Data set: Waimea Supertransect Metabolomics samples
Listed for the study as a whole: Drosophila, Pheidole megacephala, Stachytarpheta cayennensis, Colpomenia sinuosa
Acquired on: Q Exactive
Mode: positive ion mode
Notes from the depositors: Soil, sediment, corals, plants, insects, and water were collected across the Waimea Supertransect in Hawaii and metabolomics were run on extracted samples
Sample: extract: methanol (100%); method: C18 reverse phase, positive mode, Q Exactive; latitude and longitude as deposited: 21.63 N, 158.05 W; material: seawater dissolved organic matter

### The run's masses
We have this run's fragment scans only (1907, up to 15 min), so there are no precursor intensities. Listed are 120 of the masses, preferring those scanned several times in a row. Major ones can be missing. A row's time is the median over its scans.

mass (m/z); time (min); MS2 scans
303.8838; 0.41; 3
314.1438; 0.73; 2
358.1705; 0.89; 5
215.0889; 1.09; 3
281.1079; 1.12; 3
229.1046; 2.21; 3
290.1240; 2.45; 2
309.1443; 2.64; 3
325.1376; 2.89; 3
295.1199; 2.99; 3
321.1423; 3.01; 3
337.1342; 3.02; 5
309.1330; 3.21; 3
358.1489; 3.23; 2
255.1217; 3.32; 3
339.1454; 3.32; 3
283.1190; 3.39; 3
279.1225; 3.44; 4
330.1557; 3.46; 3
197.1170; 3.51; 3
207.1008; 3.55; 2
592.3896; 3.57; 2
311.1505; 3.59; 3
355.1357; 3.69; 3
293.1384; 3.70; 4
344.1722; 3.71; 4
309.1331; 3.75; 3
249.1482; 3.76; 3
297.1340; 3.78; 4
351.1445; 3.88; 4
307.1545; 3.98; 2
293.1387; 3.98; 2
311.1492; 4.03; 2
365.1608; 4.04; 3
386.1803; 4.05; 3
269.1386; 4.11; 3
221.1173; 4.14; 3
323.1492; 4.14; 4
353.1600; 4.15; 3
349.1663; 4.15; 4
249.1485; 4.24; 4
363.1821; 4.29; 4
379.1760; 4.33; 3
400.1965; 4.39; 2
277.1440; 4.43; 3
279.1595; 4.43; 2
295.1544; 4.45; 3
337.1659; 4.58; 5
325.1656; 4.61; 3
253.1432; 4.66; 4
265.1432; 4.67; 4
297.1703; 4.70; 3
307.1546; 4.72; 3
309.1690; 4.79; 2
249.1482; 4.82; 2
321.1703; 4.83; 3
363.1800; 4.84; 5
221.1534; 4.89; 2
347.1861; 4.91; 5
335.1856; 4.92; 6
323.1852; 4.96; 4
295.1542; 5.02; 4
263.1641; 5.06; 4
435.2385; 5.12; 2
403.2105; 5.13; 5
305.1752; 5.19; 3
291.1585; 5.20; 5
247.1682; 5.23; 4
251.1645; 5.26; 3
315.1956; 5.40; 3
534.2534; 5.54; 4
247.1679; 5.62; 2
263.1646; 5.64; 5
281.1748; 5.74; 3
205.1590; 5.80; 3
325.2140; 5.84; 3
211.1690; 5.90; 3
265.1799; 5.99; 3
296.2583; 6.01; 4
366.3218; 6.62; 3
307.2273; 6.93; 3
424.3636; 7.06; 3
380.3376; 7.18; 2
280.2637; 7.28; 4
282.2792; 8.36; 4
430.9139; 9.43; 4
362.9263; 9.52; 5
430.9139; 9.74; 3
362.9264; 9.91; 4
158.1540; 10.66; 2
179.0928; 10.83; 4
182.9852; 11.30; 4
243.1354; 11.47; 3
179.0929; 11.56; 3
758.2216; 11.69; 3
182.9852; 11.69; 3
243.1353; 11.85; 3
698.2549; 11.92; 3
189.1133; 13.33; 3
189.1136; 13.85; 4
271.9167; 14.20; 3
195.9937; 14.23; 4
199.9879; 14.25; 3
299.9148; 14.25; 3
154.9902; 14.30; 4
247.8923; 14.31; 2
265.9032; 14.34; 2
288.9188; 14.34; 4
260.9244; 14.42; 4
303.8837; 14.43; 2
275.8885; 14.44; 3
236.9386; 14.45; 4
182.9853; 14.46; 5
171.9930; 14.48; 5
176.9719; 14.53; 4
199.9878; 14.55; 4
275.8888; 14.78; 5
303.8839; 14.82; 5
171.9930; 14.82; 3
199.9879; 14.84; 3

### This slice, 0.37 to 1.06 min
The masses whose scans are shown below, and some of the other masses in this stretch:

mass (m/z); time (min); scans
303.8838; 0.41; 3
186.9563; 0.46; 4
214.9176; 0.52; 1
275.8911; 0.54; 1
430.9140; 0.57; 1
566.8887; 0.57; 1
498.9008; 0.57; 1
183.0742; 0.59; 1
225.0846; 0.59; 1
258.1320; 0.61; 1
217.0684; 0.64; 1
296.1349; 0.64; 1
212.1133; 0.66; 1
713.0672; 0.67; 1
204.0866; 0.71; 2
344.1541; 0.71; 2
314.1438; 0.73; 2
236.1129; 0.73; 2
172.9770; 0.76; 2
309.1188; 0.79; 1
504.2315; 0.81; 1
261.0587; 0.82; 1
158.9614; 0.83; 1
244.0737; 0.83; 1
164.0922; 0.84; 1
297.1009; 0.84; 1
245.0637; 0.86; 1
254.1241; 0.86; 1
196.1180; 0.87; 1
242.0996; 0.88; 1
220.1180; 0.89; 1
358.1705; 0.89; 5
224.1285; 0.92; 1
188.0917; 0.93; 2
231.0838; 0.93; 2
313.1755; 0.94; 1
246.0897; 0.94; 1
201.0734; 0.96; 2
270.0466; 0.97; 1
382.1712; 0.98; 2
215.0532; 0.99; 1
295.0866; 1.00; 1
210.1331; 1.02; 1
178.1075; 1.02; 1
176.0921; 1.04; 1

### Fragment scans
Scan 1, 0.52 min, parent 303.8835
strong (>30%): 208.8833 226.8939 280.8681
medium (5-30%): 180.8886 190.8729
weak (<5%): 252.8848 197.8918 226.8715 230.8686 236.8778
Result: Likely inorganic or metal-containing ion. Estimated probability 0.80.

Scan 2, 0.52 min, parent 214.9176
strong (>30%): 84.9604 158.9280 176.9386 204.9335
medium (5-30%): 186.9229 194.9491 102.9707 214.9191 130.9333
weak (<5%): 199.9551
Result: Likely inorganic or metal-containing ion. Estimated probability 0.80.

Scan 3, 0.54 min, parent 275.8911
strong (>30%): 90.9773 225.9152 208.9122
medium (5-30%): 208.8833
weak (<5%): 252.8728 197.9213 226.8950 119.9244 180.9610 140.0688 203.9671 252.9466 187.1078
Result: Likely inorganic or metal-containing ion. Estimated probability 0.80.

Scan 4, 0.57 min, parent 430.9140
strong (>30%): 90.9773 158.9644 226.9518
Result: Likely salt cluster ion. Estimated probability 0.84.

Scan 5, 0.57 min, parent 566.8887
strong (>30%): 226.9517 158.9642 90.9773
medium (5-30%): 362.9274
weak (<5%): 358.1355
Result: Likely salt cluster ion. Estimated probability 0.80.

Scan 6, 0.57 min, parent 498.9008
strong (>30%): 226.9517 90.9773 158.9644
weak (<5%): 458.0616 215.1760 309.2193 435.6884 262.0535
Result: Likely salt cluster ion. Estimated probability 0.96.

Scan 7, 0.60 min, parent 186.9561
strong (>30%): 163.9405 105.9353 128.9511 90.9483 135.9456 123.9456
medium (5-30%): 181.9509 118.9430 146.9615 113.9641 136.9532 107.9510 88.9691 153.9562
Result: Likely inorganic or metal-containing ion. Estimated probability 0.80.

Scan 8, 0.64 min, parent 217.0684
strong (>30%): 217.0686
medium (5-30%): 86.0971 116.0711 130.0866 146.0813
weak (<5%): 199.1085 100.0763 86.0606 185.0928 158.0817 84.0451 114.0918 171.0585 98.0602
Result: By mass alone: 86.0606 C4H8NO+, 84.0451 C4H6NO+.

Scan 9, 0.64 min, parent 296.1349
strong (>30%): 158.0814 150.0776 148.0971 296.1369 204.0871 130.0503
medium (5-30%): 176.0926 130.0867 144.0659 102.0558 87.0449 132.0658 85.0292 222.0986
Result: Ion formula probably C11H22NO8+. Estimated probability 0.58.
Peaks: 296.1369 = C11H22NO8+ (precursor); 222.0986 = C8H16NO6+ (loss of C3H6O2); 204.0871 = C8H14NO5+ (loss of C3H8O3); 176.0926 = C7H14NO4+ (loss of C4H8O4); 158.0814 = C7H12NO3+ (loss of C4H10O5); 150.0776 = C5H12NO4+ (loss of C6H10O4); 148.0971 = C6H14NO3+ (loss of C5H8O5); 144.0659 = C6H10NO3+ (loss of C5H12O5); 132.0658 = C5H10NO3+ (loss of C6H12O5); 130.0867 = C6H12NO2+ (loss of C5H10O6); 130.0503 = C5H8NO3+ (loss of C6H14O5); 102.0558 = C4H8NO2+ (loss of C7H14O6); 87.0449 = C4H7O2+; 85.0292 = C4H5O2+

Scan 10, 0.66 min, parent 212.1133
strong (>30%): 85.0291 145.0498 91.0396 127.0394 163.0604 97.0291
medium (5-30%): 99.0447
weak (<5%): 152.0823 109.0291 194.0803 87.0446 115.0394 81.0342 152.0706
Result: Tentatively Methyl beta-galactoside, COC1OC(CO)C(O)C(O)C1O or a related isomer (C7H14O6, [M+NH4]+). Estimated probability 0.51. Class: Organooxygen compounds.
Peaks: 163.0604 = C6H11O5+; 145.0498 = C6H9O4+; 127.0394 = C6H7O3+; 109.0291 = C6H5O2+; 99.0447 = C5H7O2+; 97.0291 = C5H5O2+; 91.0396 = C3H7O3+ (loss of C4H11NO3); 85.0291 = C4H5O2+

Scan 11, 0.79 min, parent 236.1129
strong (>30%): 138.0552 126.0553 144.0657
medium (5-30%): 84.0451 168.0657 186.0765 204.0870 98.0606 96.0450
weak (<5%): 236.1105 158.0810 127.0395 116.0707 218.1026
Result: [M+H]+ of C9H17NO6; probably Methyl 2-acetamido-2-deoxy-glucopyranoside, COC1OC(CO)C(O)C(O)C1NC(C)=O or a near isomer. Estimated probability 0.78. Class: Organooxygen compounds.
Peaks: 204.0870 = C8H14NO5+ (loss of CH4O); 186.0765 = C8H12NO4+; 168.0657 = C8H10NO3+; 158.0810 = C7H12NO3+ (loss of C2H6O3); 144.0657 = C6H10NO3+ (loss of C3H8O3); 138.0552 = C7H8NO2+; 126.0553 = C6H8NO2+; 98.0606 = C5H8NO+ (loss of C4H10O5); 96.0450 = C5H6NO+; 84.0451 = C4H6NO+ (loss of C5H12O5)

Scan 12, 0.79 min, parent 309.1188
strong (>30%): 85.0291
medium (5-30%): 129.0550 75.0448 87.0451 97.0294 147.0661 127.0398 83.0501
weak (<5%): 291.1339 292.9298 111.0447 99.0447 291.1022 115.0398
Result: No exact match. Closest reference: Trehalose, OCC1OC(OC2OC(CO)C(O)C(O)C2O)C(O)C(O)C1O ([M+H-H2O]+ 325.1129), shifted by -15.9949 (-O). That gives C12H21O9+. The scaffold is a hypothesis.
Peaks: 147.0661 = C6H11O4+ (loss of C6H10O5); 129.0550 = C6H9O3+ (loss of C6H12O6); 127.0398 = C6H7O3+ (loss of C6H14O6); 115.0398 = C5H7O3+ (loss of C7H14O6); 111.0447 = C6H7O2+ (loss of C6H14O7); 99.0447 = C5H7O2+; 97.0294 = C5H5O2+; 87.0451 = C4H7O2+; 85.0291 = C4H5O2+; 83.0501 = C5H7O+; 75.0448 = C3H7O2+

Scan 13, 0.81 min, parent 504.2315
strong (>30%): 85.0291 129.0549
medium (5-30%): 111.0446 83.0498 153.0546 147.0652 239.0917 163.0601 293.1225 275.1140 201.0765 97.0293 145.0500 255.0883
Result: By mass alone: 129.0549 C6H9O3+, 111.0446 C6H7O2+, 97.0293 C5H5O2+, 85.0291 C4H5O2+, 83.0498 C5H7O+.

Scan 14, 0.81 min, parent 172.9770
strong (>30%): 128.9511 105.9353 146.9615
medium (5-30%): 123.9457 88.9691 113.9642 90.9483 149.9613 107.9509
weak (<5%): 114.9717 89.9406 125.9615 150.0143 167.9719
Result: Likely inorganic or metal-containing ion. Estimated probability 0.80.

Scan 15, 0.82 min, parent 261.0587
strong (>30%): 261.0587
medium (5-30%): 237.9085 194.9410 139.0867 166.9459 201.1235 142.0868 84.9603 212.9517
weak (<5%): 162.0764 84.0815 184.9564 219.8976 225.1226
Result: No annotation.

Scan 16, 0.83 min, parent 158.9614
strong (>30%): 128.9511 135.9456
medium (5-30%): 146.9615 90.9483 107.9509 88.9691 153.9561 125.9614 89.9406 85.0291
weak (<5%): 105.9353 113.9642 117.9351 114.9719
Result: Likely salt cluster ion. Estimated probability 0.80.

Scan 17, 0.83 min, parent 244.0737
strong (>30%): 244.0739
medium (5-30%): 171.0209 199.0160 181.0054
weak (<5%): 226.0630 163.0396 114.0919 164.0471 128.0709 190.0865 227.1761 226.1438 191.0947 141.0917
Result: Ion formula probably C11H15ClNO3+. Estimated probability 0.53.
Peaks: 244.0739 = C11H15ClNO3+ (precursor); 226.0630 = C11H13ClNO2+ (loss of H2O); 199.0160 = C9H8ClO3+ (loss of C2H7N); 190.0865 = C11H12NO2+; 181.0054 = C9H6ClO2+; 171.0209 = C8H8ClO2+ (loss of C3H7NO); 164.0471 = C6H11ClNO2+ (loss of C5H4O); 128.0709 = C6H10NO2+ (loss of C5H5ClO); 114.0919 = C6H12NO+ (loss of C5H3ClO2)

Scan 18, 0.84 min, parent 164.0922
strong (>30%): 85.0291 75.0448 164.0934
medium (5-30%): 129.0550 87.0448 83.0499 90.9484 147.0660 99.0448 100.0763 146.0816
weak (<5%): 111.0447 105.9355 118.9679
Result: Ion formula C6H14NO4+; adduct and structure open. Estimated probability 1.00. Class: Organooxygen compounds.
Peaks: 164.0934 = C6H14NO4+ (precursor); 147.0660 = C6H11O4+ (loss of NH3); 146.0816 = C6H12NO3+ (loss of H2O); 129.0550 = C6H9O3+ (loss of H2O + NH3); 111.0447 = C6H7O2+ (loss of 2 H2O + NH3); 100.0763 = C5H10NO+ (loss of CH2O2 + H2O); 99.0448 = C5H7O2+; 87.0448 = C4H7O2+ (loss of C2H7NO2); 85.0291 = C4H5O2+; 83.0499 = C5H7O+; 75.0448 = C3H7O2+ (loss of C3H7NO2)

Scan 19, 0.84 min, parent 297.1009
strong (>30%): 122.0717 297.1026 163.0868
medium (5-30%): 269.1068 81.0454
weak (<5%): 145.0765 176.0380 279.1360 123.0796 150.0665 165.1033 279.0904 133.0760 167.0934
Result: Ion formula probably C12H17N4O3S+. Estimated probability 0.78.
Peaks: 297.1026 = C12H17N4O3S+ (precursor); 269.1068 = C11H17N4O2S+ (loss of CO); 163.0868 = C9H11N2O+ (loss of C3H6N2O2S); 145.0765 = C9H9N2+ (loss of C3H8N2O3S); 122.0717 = C6H8N3+ (loss of C6H9NO3S); 81.0454 = C4H5N2+

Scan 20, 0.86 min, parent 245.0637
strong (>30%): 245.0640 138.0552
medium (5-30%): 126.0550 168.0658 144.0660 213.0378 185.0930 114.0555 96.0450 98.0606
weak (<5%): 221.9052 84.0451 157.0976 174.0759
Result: Mass differences fit CH4O to 213.0378. By mass alone: 114.0555 C5H8NO2+, 98.0606 C5H8NO+, 96.0450 C5H6NO+, 84.0451 C4H6NO+.

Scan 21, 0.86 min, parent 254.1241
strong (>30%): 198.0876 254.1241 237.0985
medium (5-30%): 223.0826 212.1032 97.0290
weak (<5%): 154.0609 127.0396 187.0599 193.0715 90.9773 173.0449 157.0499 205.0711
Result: Mass differences fit NH3 to 237.0985.

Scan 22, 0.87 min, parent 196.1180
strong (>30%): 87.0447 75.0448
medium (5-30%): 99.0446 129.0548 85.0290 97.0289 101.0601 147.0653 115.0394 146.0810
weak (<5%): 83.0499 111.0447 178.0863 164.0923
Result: Ion formula C7H18NO5+; adduct and structure open. Estimated probability 1.00. Class: Organooxygen compounds.
Peaks: 147.0653 = C6H11O4+; 129.0548 = C6H9O3+; 115.0394 = C5H7O3+; 111.0447 = C6H7O2+; 101.0601 = C5H9O2+; 99.0446 = C5H7O2+; 97.0289 = C5H5O2+; 87.0447 = C4H7O2+; 85.0290 = C4H5O2+; 83.0499 = C5H7O+; 75.0448 = C3H7O2+ (loss of C4H11NO3)

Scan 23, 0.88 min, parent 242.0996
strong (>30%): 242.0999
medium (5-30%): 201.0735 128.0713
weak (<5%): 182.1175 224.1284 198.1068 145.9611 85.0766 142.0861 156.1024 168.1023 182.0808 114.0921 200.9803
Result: Ion formula probably C9H17NNaO5+. This scan alone may not settle the call. Estimated probability 0.75.
Peaks: 242.0999 = C9H17NNaO5+ (precursor); 201.0735 = C7H14NaO5+ (loss of C2H3N); 168.1023 = C9H14NO2+; 156.1024 = C8H14NO2+ (loss of CH3NaO3); 142.0861 = C7H12NO2+ (loss of C2H5NaO3); 128.0713 = C6H10NO2+ (loss of C3H7NaO3); 114.0921 = C6H12NO+ (loss of C3H5NaO4)

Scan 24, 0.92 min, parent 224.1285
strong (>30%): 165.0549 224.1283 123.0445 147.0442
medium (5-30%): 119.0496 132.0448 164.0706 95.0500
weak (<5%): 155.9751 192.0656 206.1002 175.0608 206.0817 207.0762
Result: Tentatively tyrosine betaine, C[N+](C)(C)C(Cc1ccc(O)cc1)C(=O)O (C12H18NO3, [M]+). Estimated probability 0.68.
Peaks: 224.1283 = C12H18NO3+ (precursor); 165.0549 = C9H9O3+ (loss of C3H9N); 164.0706 = C9H10NO2+ (loss of C3H8O); 147.0442 = C9H7O2+; 123.0445 = C7H7O2+ (loss of C5H11NO); 119.0496 = C8H7O+ (loss of C4H11NO2); 95.0500 = C6H7O+ (loss of C6H11NO2)
Chance of each structure for C12H18NO3 [M]+: tyrosine betaine, C[N+](C)(C)C(Cc1ccc(O)cc1)C(=O)O (0.68); other (0.32)

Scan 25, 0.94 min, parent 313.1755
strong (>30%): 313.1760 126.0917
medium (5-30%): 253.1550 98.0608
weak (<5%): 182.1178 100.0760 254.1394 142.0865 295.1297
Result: Ion formula probably C15H25N2O5+. Estimated probability 0.61.
Peaks: 313.1760 = C15H25N2O5+ (precursor); 253.1550 = C13H21N2O3+ (loss of C2H4O2); 126.0917 = C7H12NO+ (loss of C8H13NO4); 98.0608 = C5H8NO+

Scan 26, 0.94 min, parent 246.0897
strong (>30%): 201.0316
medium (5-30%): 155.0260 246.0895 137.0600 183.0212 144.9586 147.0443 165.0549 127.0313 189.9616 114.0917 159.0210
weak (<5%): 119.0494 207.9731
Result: Mass differences fit C2H7N to 201.0316, C3H9NO2 to 155.0260. By mass alone: 114.0917 C6H12NO+. Formula candidates: C10H17NO4P+ 0.20.

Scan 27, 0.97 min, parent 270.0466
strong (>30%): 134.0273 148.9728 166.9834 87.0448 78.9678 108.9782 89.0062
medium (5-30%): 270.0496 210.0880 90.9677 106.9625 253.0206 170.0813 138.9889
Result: Mass differences fit NH3 to 253.0206. Formula candidates: C8H16NO5S2+ 0.82. Top candidate: [M+H]+ of C8H15NO5S2. Under C8H16NO5S2+: peaks explained: 253.0206 C8H13O5S2+, 170.0813 C8H12NO3+, 166.9834 C4H7O3S2+, 148.9728 C4H5O2S2+, 138.9889 C3H7O2S2+, 134.0273 C4H8NO2S+, 108.9782 C2H5OS2+, 106.9625 C2H3OS2+, 90.9677 C2H3S2+, 89.0062 C3H5OS+, 87.0448 C4H7O2+, 78.9678 CH3S2+.

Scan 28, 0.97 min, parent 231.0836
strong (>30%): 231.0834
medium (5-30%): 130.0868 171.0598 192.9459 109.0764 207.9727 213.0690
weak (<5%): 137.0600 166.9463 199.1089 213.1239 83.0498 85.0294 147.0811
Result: Likely inorganic or metal-containing ion. This scan alone may not settle the call. Estimated probability 0.78.

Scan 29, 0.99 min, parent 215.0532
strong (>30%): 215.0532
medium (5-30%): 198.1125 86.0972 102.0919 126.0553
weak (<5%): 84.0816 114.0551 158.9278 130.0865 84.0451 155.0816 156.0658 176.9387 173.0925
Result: By mass alone: 84.0451 C4H6NO+. Often a marker: 84.0451 (glutamate or glutamine fragment); isomers are possible.

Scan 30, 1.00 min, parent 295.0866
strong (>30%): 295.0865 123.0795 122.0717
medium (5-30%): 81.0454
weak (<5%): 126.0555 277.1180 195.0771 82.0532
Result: Likely formula C12H14N4O3S ([M+H]+, ion C12H15N4O3S+). Estimated probability 0.73.
Peaks: 295.0865 = C12H15N4O3S+ (precursor); 126.0555 = C6H8NO2+ (loss of C6H7N3OS); 123.0795 = C6H9N3+•; 122.0717 = C6H8N3+ (loss of C6H7NO3S); 81.0454 = C4H5N2+
Chance of each structure for C12H14N4O3S [M+H]+: Cc1ncc(Cn2c(C)c(CC(=O)O)sc2=O)c(N)n1 (in silico) (0.14); Cc1ncc(C[n+]2csc(C(O)C(=O)[O-])c2C)c(N)n1 (in silico) (0.03); other (0.83)

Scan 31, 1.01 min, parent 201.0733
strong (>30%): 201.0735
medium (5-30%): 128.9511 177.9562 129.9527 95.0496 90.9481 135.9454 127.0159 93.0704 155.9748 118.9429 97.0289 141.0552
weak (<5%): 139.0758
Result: Likely inorganic or metal-containing ion. This scan alone may not settle the call. Estimated probability 0.78.

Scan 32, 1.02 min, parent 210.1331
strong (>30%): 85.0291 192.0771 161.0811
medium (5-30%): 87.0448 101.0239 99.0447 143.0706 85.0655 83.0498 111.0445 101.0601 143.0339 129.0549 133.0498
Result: Likely formula C8H16O5 ([M+NH4]+, ion C8H20NO5+). Estimated probability 0.93. Class: Organooxygen compounds.
Peaks: 161.0811 = C7H13O4+; 143.0706 = C7H11O3+; 133.0498 = C5H9O4+; 129.0549 = C6H9O3+; 111.0445 = C6H7O2+; 101.0601 = C5H9O2+; 101.0239 = C4H5O3+; 99.0447 = C5H7O2+; 87.0448 = C4H7O2+; 85.0655 = C5H9O+; 85.0291 = C4H5O2+; 83.0498 = C5H7O+

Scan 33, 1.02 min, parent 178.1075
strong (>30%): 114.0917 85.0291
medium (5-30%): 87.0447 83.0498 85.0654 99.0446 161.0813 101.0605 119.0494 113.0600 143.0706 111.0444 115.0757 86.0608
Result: Ion formula C7H16NO4+; adduct and structure open. Estimated probability 1.00.
Peaks: 161.0813 = C7H13O4+ (loss of NH3); 143.0706 = C7H11O3+ (loss of H2O + NH3); 115.0757 = C6H11O2+ (loss of CH5NO2); 113.0600 = C6H9O2+; 111.0444 = C6H7O2+; 101.0605 = C5H9O2+ (loss of C2H7NO2); 99.0446 = C5H7O2+; 87.0447 = C4H7O2+ (loss of C3H9NO2); 85.0654 = C5H9O+ (loss of C2H7NO3); 85.0291 = C4H5O2+; 83.0498 = C5H7O+

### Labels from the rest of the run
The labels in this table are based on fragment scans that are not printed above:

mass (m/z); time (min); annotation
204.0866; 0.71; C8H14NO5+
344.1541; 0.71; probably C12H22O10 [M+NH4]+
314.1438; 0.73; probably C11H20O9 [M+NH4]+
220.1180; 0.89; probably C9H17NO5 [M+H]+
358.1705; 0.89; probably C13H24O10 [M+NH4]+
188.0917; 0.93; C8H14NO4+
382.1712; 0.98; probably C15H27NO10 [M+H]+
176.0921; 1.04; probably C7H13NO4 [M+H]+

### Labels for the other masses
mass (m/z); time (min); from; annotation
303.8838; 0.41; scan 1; probably an inorganic or metal-containing ion
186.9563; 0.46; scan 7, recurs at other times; probably an inorganic or metal-containing ion (perhaps background, or a peak's tail)
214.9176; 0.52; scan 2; probably an inorganic or metal-containing ion
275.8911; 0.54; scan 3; probably an inorganic or metal-containing ion
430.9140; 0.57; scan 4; probably a salt cluster ion
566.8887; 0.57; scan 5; probably a salt cluster ion
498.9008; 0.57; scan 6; probably a salt cluster ion
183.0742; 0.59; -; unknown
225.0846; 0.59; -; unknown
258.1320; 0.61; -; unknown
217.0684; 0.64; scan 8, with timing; probably [M+Na]+ of the molecule that gives 212.1133 (tentatively Methyl beta-galactoside or an isomer)
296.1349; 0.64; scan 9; tentatively C11H22NO8+
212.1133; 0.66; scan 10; tentatively Methyl beta-galactoside or an isomer, C7H14O6 [M+NH4]+
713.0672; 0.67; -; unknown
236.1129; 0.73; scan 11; likely Methyl 2-acetamido-2-deoxy-glucopyranoside or an isomer, C9H17NO6 [M+H]+
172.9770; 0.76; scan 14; probably an inorganic or metal-containing ion
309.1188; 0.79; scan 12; C12H21O9+
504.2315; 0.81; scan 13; unknown
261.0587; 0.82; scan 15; unknown
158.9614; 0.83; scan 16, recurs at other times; probably a salt cluster ion (perhaps background, or a peak's tail)
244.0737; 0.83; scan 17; tentatively C11H15ClNO3+
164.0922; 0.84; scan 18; C6H14NO4+
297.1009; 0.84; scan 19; tentatively C12H17N4O3S+
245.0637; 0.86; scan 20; unknown
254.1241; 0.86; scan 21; unknown
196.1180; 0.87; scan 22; C7H18NO5+
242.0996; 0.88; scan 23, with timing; probably [M+Na]+ of the molecule that gives 220.1180 (C9H17NO5)
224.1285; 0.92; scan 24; tentatively tyrosine betaine, C12H18NO3 [M]+
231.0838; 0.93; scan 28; probably an inorganic or metal-containing ion
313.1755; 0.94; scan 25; tentatively C15H25N2O5+
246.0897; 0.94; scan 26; unknown
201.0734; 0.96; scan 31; probably an inorganic or metal-containing ion
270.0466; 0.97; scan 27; unknown
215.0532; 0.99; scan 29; unknown
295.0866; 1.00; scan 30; probably C12H14N4O3S [M+H]+
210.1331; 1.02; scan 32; probably C8H16O5 [M+NH4]+
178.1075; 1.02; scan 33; C7H16NO4+

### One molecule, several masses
- At 0.66 min, 2 masses probably come from one molecule, tentatively Methyl beta-galactoside or an isomer (C7H14O6): 212.1133 [M+NH4]+ and 217.0684 [M+Na]+.
- At 0.89 min, 2 masses probably come from one molecule, C9H17NO5: 220.1180 [M+H]+ and 242.0996 [M+Na]+.